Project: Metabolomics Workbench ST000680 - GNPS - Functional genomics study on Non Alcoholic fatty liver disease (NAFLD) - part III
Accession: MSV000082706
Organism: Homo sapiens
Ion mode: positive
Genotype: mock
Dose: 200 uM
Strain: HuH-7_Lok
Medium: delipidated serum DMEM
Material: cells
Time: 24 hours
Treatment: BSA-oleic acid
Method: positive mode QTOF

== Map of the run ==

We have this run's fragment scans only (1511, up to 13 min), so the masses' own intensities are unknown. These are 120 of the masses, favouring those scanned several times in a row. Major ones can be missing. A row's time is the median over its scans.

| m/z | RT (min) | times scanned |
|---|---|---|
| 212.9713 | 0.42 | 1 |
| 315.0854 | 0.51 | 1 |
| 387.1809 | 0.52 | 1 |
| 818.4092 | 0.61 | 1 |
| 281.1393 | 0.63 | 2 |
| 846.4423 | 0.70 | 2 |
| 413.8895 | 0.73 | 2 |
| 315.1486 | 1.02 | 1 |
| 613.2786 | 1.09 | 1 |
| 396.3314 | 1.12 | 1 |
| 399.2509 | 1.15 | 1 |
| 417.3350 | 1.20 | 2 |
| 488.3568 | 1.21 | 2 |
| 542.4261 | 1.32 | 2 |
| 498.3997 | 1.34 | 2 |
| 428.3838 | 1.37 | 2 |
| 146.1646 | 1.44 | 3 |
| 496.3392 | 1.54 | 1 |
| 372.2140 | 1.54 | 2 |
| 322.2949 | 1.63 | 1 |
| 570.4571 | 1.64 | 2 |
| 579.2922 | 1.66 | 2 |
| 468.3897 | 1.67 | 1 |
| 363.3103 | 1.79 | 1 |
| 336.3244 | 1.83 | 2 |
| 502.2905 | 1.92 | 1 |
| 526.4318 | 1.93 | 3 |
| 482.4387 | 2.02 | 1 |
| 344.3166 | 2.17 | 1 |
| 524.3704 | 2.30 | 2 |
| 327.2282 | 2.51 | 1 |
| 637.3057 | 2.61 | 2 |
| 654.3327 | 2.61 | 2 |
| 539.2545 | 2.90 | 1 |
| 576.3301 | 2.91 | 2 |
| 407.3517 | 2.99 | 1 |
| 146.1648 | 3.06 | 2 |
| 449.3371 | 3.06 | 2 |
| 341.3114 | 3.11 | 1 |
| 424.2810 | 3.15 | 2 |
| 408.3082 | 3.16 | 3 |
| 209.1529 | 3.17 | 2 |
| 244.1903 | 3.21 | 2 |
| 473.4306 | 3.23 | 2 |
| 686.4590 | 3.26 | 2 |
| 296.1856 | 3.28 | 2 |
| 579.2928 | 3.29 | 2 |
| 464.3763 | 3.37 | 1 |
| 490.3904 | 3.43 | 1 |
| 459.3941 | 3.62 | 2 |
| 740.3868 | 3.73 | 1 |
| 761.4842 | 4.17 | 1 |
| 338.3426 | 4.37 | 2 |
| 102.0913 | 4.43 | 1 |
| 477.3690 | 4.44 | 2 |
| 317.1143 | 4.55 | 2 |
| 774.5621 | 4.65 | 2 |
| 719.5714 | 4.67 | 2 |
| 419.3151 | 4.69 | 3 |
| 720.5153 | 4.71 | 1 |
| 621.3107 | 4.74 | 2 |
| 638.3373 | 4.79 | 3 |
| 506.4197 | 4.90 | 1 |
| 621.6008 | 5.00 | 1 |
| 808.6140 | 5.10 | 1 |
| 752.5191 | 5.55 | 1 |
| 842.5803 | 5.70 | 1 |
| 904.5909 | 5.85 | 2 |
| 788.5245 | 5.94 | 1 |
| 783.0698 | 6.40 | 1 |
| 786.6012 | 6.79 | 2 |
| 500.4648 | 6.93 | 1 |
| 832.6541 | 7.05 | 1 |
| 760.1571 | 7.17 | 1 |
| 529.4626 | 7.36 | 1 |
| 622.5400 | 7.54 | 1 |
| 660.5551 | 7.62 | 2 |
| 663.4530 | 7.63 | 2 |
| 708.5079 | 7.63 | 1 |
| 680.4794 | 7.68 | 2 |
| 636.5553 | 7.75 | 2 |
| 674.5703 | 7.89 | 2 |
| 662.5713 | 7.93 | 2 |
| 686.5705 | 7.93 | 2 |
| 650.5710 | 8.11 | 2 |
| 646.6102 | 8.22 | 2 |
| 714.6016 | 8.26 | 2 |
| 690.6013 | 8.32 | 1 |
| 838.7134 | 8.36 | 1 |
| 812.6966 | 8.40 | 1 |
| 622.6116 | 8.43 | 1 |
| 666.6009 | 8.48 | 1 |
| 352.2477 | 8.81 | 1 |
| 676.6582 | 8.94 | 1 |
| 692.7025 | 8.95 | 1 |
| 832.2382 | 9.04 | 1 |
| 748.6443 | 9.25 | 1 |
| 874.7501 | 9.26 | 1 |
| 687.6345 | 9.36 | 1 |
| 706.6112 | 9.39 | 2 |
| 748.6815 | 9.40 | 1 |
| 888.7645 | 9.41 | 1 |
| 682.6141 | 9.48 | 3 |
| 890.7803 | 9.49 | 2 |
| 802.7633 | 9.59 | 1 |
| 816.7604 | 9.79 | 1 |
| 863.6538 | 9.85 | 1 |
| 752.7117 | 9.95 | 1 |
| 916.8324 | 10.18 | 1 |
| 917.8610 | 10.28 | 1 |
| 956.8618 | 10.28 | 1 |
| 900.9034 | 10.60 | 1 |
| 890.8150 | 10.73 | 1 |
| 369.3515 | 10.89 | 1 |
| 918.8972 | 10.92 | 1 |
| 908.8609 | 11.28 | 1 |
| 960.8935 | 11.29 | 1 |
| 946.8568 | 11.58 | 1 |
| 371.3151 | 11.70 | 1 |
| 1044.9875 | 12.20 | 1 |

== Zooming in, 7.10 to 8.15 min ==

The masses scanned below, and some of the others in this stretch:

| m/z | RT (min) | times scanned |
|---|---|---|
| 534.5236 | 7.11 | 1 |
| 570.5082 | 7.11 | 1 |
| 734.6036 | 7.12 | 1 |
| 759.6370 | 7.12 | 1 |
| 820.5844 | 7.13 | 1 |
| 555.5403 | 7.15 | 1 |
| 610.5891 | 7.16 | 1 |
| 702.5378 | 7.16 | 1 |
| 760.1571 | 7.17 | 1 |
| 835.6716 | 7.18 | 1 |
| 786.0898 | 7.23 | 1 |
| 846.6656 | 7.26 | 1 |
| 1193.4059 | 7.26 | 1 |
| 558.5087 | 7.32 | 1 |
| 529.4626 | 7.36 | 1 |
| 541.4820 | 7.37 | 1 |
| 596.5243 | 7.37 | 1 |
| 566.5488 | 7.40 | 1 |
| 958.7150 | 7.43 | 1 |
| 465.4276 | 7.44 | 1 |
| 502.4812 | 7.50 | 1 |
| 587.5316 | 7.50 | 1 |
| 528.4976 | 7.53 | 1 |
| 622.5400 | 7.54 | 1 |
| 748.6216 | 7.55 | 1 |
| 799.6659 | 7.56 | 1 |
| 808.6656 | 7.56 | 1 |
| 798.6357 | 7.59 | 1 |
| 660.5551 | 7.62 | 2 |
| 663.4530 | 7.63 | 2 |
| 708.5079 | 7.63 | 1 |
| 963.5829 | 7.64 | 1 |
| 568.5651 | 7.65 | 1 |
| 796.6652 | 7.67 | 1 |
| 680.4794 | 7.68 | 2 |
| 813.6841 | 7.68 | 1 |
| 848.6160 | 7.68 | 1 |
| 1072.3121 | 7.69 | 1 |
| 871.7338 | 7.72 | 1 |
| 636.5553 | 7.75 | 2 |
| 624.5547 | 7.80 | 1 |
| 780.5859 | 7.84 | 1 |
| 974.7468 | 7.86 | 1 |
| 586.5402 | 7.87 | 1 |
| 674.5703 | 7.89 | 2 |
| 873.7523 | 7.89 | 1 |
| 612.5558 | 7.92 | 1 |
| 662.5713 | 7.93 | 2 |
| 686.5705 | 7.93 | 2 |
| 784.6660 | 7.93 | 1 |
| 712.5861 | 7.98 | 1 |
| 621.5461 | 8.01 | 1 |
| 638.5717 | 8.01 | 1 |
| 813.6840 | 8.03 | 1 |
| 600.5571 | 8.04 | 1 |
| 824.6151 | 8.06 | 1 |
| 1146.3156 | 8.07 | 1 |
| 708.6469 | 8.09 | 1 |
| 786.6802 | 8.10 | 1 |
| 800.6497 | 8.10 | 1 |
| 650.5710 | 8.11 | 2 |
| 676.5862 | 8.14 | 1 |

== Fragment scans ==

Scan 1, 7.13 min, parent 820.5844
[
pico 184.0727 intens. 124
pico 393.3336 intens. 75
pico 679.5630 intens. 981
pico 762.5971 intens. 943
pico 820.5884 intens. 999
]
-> Best ion formula, uncertain: C47H83NO8P+.

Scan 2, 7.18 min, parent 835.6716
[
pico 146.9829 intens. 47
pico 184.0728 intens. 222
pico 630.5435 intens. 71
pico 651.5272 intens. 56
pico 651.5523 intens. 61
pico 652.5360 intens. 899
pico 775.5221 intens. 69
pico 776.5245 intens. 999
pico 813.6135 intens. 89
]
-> Best ion formula, uncertain: C49H92N2O6P+. A better scan would help confirm this.

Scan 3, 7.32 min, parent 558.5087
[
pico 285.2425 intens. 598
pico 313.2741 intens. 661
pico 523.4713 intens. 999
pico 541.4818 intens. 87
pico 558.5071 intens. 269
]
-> diacylglycerol; DG 14:0_16:0; C33H64O5; [M+NH4]+. The spectrum gives chain length, not branching or attachment site.
Peak formulas, by exact mass: 285.2425: C17H33O3+ | 313.2741: C19H37O3+ | 523.4713: C33H63O4+ (H2O + NH3 lost) | 541.4818: C33H65O5+ (NH3 lost) | 558.5071: C33H68NO5+ (precursor)

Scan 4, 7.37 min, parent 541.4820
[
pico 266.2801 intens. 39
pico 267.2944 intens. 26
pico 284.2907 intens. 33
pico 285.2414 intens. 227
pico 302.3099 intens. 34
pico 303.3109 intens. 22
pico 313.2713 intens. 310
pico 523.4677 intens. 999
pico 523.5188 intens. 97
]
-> Comes out with scan 3, and the two masses fit one molecule, C33H64O5, as [M+NH4]+ there and [M+H]+ here. That would make the ion C33H65O5+.

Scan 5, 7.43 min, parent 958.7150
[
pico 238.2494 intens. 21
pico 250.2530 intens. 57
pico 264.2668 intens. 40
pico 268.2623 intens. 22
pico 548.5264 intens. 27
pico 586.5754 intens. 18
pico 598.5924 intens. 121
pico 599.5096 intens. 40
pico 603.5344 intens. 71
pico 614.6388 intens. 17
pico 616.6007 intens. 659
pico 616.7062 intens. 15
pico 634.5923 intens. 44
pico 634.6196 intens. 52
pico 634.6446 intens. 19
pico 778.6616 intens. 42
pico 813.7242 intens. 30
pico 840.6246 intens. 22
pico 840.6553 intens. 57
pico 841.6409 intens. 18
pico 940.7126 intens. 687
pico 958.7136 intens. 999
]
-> A weak lead: Hex2Cer 41:2;O2, C53H99NO13, [M+H]+.
Peak formulas, by exact mass: 250.2530: C17H32N+ | 264.2668: C18H34N+ | 598.5924: C41H76NO+ | 603.5344: C39H71O4+ | 616.6007: C41H78NO2+ | 840.6553: C48H90NO10+ (C5H10O3 lost) | 940.7126: C53H98NO12+ (H2O lost) | 958.7136: C53H100NO13+ (precursor)

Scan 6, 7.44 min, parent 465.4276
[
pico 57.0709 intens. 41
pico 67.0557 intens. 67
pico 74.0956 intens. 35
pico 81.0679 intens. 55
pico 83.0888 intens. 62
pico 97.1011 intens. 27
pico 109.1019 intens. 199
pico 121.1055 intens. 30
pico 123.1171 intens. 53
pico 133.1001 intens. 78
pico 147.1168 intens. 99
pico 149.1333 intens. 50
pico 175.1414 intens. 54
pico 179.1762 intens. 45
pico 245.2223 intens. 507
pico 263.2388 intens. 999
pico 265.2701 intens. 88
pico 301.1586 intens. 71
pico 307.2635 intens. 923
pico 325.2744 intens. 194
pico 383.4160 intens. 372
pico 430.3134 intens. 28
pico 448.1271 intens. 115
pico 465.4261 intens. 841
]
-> Low-mass fragments fit 147.1168 C11H15+, 123.1171 C9H15+, 109.1019 C8H13+.

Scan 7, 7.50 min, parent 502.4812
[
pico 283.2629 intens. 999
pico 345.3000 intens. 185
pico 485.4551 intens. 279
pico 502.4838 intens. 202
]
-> Likely formula C30H60O4 ([M+NH4]+, ion C30H64NO4+). Some main peaks are unassigned, so the spectrum may be mixed.

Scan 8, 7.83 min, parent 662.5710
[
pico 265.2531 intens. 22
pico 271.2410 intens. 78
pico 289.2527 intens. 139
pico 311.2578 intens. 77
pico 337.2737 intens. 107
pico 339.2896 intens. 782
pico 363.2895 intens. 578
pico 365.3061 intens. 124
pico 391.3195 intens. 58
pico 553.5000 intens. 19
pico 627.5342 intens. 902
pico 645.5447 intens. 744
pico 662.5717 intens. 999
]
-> The fragments point to diacylglycerol: DG 18:1_20:3, C41H72O5, [M+NH4]+.
Peak formulas, by exact mass: 271.2410: C20H31+ | 289.2527: C20H33O+ | 311.2578: C19H35O3+ | 337.2737: C21H37O3+ | 339.2896: C21H39O3+ | 363.2895: C23H39O3+ | 365.3061: C23H41O3+ | 391.3195: C25H43O3+ | 627.5342: C41H71O4+ (H2O + NH3 lost) | 645.5447: C41H73O5+ (NH3 lost) | 662.5717: C41H76NO5+ (precursor)

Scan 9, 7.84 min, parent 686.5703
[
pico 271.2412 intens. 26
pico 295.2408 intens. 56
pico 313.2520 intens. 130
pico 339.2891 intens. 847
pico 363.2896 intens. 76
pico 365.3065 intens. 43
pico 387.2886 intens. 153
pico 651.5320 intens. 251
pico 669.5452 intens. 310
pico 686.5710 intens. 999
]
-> Fragments are those of a diacylglycerol. Mass fits DG 40:6, C43H72O5, as [M+NH4]+.
Peak formulas, by exact mass: 295.2408: C22H31+ | 313.2520: C22H33O+ | 339.2891: C21H39O3+ | 363.2896: C23H39O3+ | 365.3065: C23H41O3+ | 387.2886: C25H39O3+ | 651.5320: C43H71O4+ (H2O + NH3 lost) | 669.5452: C43H73O5+ (NH3 lost) | 686.5710: C43H76NO5+ (precursor)

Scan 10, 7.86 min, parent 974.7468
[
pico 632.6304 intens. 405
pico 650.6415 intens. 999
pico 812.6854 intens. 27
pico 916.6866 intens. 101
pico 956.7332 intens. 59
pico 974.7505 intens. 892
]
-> Lipid Hex2Cer 42:1;O2 (C54H103NO13, [M+H]+); chains and positions are not fixed.
Peak formulas, by exact mass: 632.6304: C42H82NO2+ | 650.6415: C42H84NO3+ | 916.6866: C51H96O13+• | 956.7332: C54H102NO12+ (H2O lost) | 974.7505: C54H104NO13+ (precursor)

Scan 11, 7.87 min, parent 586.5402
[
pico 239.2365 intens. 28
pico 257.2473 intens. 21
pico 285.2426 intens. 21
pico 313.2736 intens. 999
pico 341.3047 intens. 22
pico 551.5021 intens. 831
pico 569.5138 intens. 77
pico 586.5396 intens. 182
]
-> Lipid: DG 16:0_16:0 (C35H68O5, [M+NH4]+).
Peak formulas, by exact mass: 313.2736: C19H37O3+ | 551.5021: C35H67O4+ (H2O + NH3 lost) | 569.5138: C35H69O5+ (NH3 lost) | 586.5396: C35H72NO5+ (precursor)

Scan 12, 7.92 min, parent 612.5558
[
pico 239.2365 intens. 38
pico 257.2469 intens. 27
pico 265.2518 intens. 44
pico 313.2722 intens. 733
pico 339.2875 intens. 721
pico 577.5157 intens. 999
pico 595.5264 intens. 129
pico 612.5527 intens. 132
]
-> [M+NH4]+ of DG 16:0_18:1, C37H70O5 (rule-based lipid annotation).
Peak formulas, by exact mass: 265.2518: C18H33O+ | 313.2722: C19H37O3+ | 339.2875: C21H39O3+ | 577.5157: C37H69O4+ (H2O + NH3 lost) | 595.5264: C37H71O5+ (NH3 lost) | 612.5527: C37H74NO5+ (precursor)

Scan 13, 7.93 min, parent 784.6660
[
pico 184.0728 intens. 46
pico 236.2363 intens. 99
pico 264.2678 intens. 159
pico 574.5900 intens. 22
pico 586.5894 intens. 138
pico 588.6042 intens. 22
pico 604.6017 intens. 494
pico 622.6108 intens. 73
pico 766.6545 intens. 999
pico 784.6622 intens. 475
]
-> Likely formula C46H89NO8 ([M+H]+, ion C46H90NO8+). Likely class: Sphingolipids.
Peak formulas, by exact mass: 236.2363: C16H30N+ | 264.2678: C18H34N+ | 586.5894: C40H76NO+ (C6H14O7 lost) | 604.6017: C40H78NO2+ (C6H12O6 lost) | 622.6108: C40H80NO3+ (C6H10O5 lost) | 766.6545: C46H88NO7+ (H2O lost) | 784.6622: C46H90NO8+ (precursor)

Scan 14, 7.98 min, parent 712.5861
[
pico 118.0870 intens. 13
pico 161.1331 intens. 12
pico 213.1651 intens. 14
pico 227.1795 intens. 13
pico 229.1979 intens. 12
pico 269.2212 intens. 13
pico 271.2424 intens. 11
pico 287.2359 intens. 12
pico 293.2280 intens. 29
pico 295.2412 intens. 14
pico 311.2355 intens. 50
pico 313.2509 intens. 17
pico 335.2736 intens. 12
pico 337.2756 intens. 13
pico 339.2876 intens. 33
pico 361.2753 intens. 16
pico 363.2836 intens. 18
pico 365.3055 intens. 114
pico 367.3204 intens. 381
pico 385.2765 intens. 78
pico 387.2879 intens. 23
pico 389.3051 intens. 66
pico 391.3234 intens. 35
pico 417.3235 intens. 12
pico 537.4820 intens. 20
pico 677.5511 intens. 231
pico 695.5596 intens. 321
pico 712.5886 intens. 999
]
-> Ion formula C45H78NO5+; adduct and structure open. Likely class: Glycerolipids.
Peak formulas, by exact mass: 311.2355: C22H31O+ | 313.2509: C22H33O+ | 339.2876: C21H39O3+ | 365.3055: C23H41O3+ | 367.3204: C23H43O3+ | 385.2765: C28H35N+• | 387.2879: C25H39O3+ | 389.3051: C25H41O3+ | 677.5511: C45H73O4+ (H2O + NH3 lost) | 695.5596: C45H75O5+ (NH3 lost) | 712.5886: C45H78NO5+ (precursor)

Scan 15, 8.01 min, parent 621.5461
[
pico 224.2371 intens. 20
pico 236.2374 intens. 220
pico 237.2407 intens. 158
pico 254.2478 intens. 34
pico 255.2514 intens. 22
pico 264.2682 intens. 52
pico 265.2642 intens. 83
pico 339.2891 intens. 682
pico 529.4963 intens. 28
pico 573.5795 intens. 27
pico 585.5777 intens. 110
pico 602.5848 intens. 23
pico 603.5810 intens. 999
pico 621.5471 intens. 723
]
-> Best ion formula, uncertain: C39H73O5+. Some main peaks are unassigned, so the spectrum may be mixed.

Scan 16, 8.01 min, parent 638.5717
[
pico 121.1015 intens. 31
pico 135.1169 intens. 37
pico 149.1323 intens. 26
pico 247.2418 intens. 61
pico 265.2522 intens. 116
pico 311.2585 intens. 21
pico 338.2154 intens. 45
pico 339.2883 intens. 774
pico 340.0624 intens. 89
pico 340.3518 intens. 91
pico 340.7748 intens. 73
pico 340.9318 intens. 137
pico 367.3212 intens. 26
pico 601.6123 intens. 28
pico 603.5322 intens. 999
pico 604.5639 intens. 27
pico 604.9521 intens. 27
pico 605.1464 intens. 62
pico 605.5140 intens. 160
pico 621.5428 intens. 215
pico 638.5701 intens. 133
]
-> Level 3: DG 18:1_18:1 | C39H72O5 | [M+NH4]+.
Peak formulas, by exact mass: 247.2418: C18H31+ | 265.2522: C18H33O+ | 339.2883: C21H39O3+ | 603.5322: C39H71O4+ (H2O + NH3 lost) | 621.5428: C39H73O5+ (NH3 lost) | 638.5701: C39H76NO5+ (precursor)

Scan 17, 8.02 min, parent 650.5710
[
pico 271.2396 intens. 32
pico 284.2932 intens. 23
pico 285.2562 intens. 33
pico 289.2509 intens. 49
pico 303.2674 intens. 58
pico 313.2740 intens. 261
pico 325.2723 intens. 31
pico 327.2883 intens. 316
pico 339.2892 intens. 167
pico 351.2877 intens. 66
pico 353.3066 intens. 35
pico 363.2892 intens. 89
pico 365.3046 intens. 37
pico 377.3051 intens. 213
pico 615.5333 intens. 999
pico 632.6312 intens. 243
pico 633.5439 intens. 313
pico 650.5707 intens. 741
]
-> diacylglycerol; DG 37:3; C40H72O5; [M+NH4]+. Sum composition; the individual chains are not resolved.
Peak formulas, by exact mass: 289.2509: C20H33O+ | 303.2674: C21H35O+ | 313.2740: C19H37O3+ | 327.2883: C20H39O3+ | 339.2892: C21H39O3+ | 351.2877: C22H39O3+ | 363.2892: C23H39O3+ | 377.3051: C24H41O3+ | 615.5333: C40H71O4+ (H2O + NH3 lost) | 633.5439: C40H73O5+ (NH3 lost) | 650.5707: C40H76NO5+ (precursor)

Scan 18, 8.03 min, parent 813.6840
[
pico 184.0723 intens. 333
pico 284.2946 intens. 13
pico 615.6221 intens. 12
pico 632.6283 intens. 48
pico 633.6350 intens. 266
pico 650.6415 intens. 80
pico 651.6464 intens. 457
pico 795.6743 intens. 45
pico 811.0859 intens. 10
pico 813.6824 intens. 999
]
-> Fragments are those of a sphingomyelin. Mass fits SM 42:2;O2, C47H93N2O6P, as [M+H]+.
Peak formulas, by exact mass: 184.0723: C5H15NO4P+ | 633.6350: C46H81+ | 650.6415: C42H84NO3+ (C5H10NO3P lost) | 651.6464: C46H83O+ | 795.6743: C47H92N2O5P+ (H2O lost) | 813.6824: C47H94N2O6P+ (precursor)

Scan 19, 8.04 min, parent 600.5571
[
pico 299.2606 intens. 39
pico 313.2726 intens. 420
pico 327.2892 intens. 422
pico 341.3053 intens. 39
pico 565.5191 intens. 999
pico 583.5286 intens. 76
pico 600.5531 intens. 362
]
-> diacylglycerol; DG 16:0_17:0; C36H70O5; [M+NH4]+. The spectrum gives chain length, not branching or attachment site.
Peak formulas, by exact mass: 313.2726: C19H37O3+ | 327.2892: C20H39O3+ | 565.5191: C36H69O4+ (H2O + NH3 lost) | 583.5286: C36H71O5+ (NH3 lost) | 600.5531: C36H74NO5+ (precursor)

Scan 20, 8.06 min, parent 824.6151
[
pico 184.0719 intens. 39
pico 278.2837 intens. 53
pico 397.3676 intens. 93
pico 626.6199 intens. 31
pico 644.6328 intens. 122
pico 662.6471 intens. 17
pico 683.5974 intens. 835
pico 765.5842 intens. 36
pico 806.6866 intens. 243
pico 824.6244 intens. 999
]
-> Lipid: PE 42:4 (C47H86NO8P, [M+H]+). Only the total of carbons and double bonds is known.
Peak formulas, by exact mass: 278.2837: C19H36N+ | 397.3676: C25H49O3+ | 644.6328: C43H82NO2+ (C4H5O6P lost) | 683.5974: C45H79O4+ (C2H8NO4P lost) | 824.6244: C47H87NO8P+ (precursor)

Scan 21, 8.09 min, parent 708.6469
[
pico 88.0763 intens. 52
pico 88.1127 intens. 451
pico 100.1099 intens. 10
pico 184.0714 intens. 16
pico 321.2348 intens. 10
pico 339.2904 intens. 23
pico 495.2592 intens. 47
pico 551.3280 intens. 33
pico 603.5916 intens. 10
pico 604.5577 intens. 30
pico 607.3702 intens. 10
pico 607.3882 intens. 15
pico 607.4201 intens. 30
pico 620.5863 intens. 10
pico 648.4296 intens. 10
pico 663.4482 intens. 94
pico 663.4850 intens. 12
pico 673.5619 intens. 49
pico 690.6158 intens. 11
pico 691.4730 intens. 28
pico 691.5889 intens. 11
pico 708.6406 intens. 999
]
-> Tentative formulas, best first: C44H86NO5+ 0.26. Low-mass fragments fit 88.1127 C5H14N+, 88.0763 C4H10NO+.

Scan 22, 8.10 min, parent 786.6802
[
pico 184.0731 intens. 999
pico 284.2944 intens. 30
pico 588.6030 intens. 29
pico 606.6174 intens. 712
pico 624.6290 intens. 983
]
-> Losses from the precursor: C6H10O5 to 624.6290, C6H12O6 to 606.6174.

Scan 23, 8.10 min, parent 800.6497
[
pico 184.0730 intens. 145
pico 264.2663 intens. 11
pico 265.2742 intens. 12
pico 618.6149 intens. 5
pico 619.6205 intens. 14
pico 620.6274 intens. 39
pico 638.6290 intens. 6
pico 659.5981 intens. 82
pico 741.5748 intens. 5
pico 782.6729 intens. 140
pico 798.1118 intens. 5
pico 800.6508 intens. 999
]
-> A weak lead: PC O-38:2, C46H90NO7P, [M+H]+.
Peak formulas, by exact mass: 184.0730: C5H15NO4P+ | 619.6205: C45H79+ | 659.5981: C43H79O4+ | 800.6508: C46H91NO7P+ (precursor)

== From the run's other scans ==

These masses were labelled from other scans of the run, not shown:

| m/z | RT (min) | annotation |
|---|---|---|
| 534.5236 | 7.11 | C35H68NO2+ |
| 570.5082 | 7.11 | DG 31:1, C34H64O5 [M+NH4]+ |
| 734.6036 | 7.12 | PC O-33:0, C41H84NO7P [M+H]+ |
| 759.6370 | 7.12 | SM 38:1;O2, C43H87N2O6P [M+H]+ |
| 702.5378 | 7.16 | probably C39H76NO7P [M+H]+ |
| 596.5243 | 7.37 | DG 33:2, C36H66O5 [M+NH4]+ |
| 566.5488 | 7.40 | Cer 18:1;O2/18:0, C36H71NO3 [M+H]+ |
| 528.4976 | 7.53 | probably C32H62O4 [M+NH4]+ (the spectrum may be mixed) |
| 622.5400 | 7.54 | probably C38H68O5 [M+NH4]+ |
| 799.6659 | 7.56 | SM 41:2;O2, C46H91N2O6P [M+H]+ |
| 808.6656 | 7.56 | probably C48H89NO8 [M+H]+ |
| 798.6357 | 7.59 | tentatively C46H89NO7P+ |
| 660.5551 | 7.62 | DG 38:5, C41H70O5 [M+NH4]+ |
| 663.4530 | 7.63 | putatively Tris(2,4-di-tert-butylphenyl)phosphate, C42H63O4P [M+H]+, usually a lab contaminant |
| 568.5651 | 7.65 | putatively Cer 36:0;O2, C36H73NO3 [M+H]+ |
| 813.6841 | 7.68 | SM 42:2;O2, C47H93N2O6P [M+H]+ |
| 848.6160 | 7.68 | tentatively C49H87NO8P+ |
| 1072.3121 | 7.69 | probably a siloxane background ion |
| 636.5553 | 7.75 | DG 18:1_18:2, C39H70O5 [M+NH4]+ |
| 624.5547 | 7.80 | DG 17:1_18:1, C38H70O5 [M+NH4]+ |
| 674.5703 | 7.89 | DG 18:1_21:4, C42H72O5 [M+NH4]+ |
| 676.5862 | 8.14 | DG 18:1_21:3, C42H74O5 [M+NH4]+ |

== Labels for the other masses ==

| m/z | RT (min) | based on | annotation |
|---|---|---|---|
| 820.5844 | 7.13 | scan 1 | tentatively C47H83NO8P+ |
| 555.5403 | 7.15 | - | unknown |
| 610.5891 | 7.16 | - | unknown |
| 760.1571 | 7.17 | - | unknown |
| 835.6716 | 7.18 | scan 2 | tentatively C49H92N2O6P+ |
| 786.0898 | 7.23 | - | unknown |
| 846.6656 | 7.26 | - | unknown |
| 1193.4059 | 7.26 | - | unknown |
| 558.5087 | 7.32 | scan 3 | DG 14:0_16:0, C33H64O5 [M+NH4]+ |
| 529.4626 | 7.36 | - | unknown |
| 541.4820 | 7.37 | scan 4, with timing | probably [M+H]+ of the molecule that gives 558.5087 (DG 14:0_16:0) |
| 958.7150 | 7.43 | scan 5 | tentatively Hex2Cer 41:2;O2, C53H99NO13 [M+H]+ |
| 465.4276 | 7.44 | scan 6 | unknown |
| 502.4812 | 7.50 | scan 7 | probably C30H60O4 [M+NH4]+ (the spectrum may be mixed) |
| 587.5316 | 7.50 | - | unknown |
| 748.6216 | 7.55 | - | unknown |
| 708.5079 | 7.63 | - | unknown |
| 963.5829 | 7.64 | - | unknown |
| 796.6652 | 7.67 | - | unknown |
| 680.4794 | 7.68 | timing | probably [M+NH4]+ of the molecule that gives 663.4530 (putatively Tris(2,4-di-tert-butylphenyl)phosphate), usually a lab contaminant |
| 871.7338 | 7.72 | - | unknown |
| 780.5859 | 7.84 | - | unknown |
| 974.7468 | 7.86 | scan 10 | Hex2Cer 42:1;O2, C54H103NO13 [M+H]+ |
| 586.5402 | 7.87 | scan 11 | DG 16:0_16:0, C35H68O5 [M+NH4]+ |
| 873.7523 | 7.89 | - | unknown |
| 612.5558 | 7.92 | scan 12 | DG 16:0_18:1, C37H70O5 [M+NH4]+ |
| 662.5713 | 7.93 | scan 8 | DG 18:1_20:3, C41H72O5 [M+NH4]+ |
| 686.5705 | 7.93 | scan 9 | DG 40:6, C43H72O5 [M+NH4]+ |
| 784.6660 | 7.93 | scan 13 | probably C46H89NO8 [M+H]+ |
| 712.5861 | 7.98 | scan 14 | C45H78NO5+ |
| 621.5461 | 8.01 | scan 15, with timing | probably [M+H]+ of the molecule that gives 638.5717 (DG 18:1_18:1) |
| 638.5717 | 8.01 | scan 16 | DG 18:1_18:1, C39H72O5 [M+NH4]+ |
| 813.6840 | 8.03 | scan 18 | SM 42:2;O2, C47H93N2O6P [M+H]+ |
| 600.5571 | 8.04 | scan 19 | DG 16:0_17:0, C36H70O5 [M+NH4]+ |
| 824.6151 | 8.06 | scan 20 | PE 42:4, C47H86NO8P [M+H]+ |
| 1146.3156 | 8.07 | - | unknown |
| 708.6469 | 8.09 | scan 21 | unknown |
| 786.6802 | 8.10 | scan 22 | unknown |
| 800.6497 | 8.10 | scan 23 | tentatively PC O-38:2, C46H90NO7P [M+H]+ |
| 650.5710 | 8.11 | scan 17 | DG 37:3, C40H72O5 [M+NH4]+ |

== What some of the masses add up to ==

- At 7.32 min, 2 masses probably come from one molecule, DG 14:0_16:0 (C33H64O5): 558.5087 [M+NH4]+ and 541.4820 [M+H]+.
- At 7.63 min, 2 masses probably come from one molecule, putatively Tris(2,4-di-tert-butylphenyl)phosphate (C42H63O4P), usually a lab contaminant: 663.4530 [M+H]+ and 680.4794 [M+NH4]+.
- At 8.01 min, 2 masses probably come from one molecule, DG 18:1_18:1 (C39H72O5): 638.5717 [M+NH4]+ and 621.5461 [M+H]+.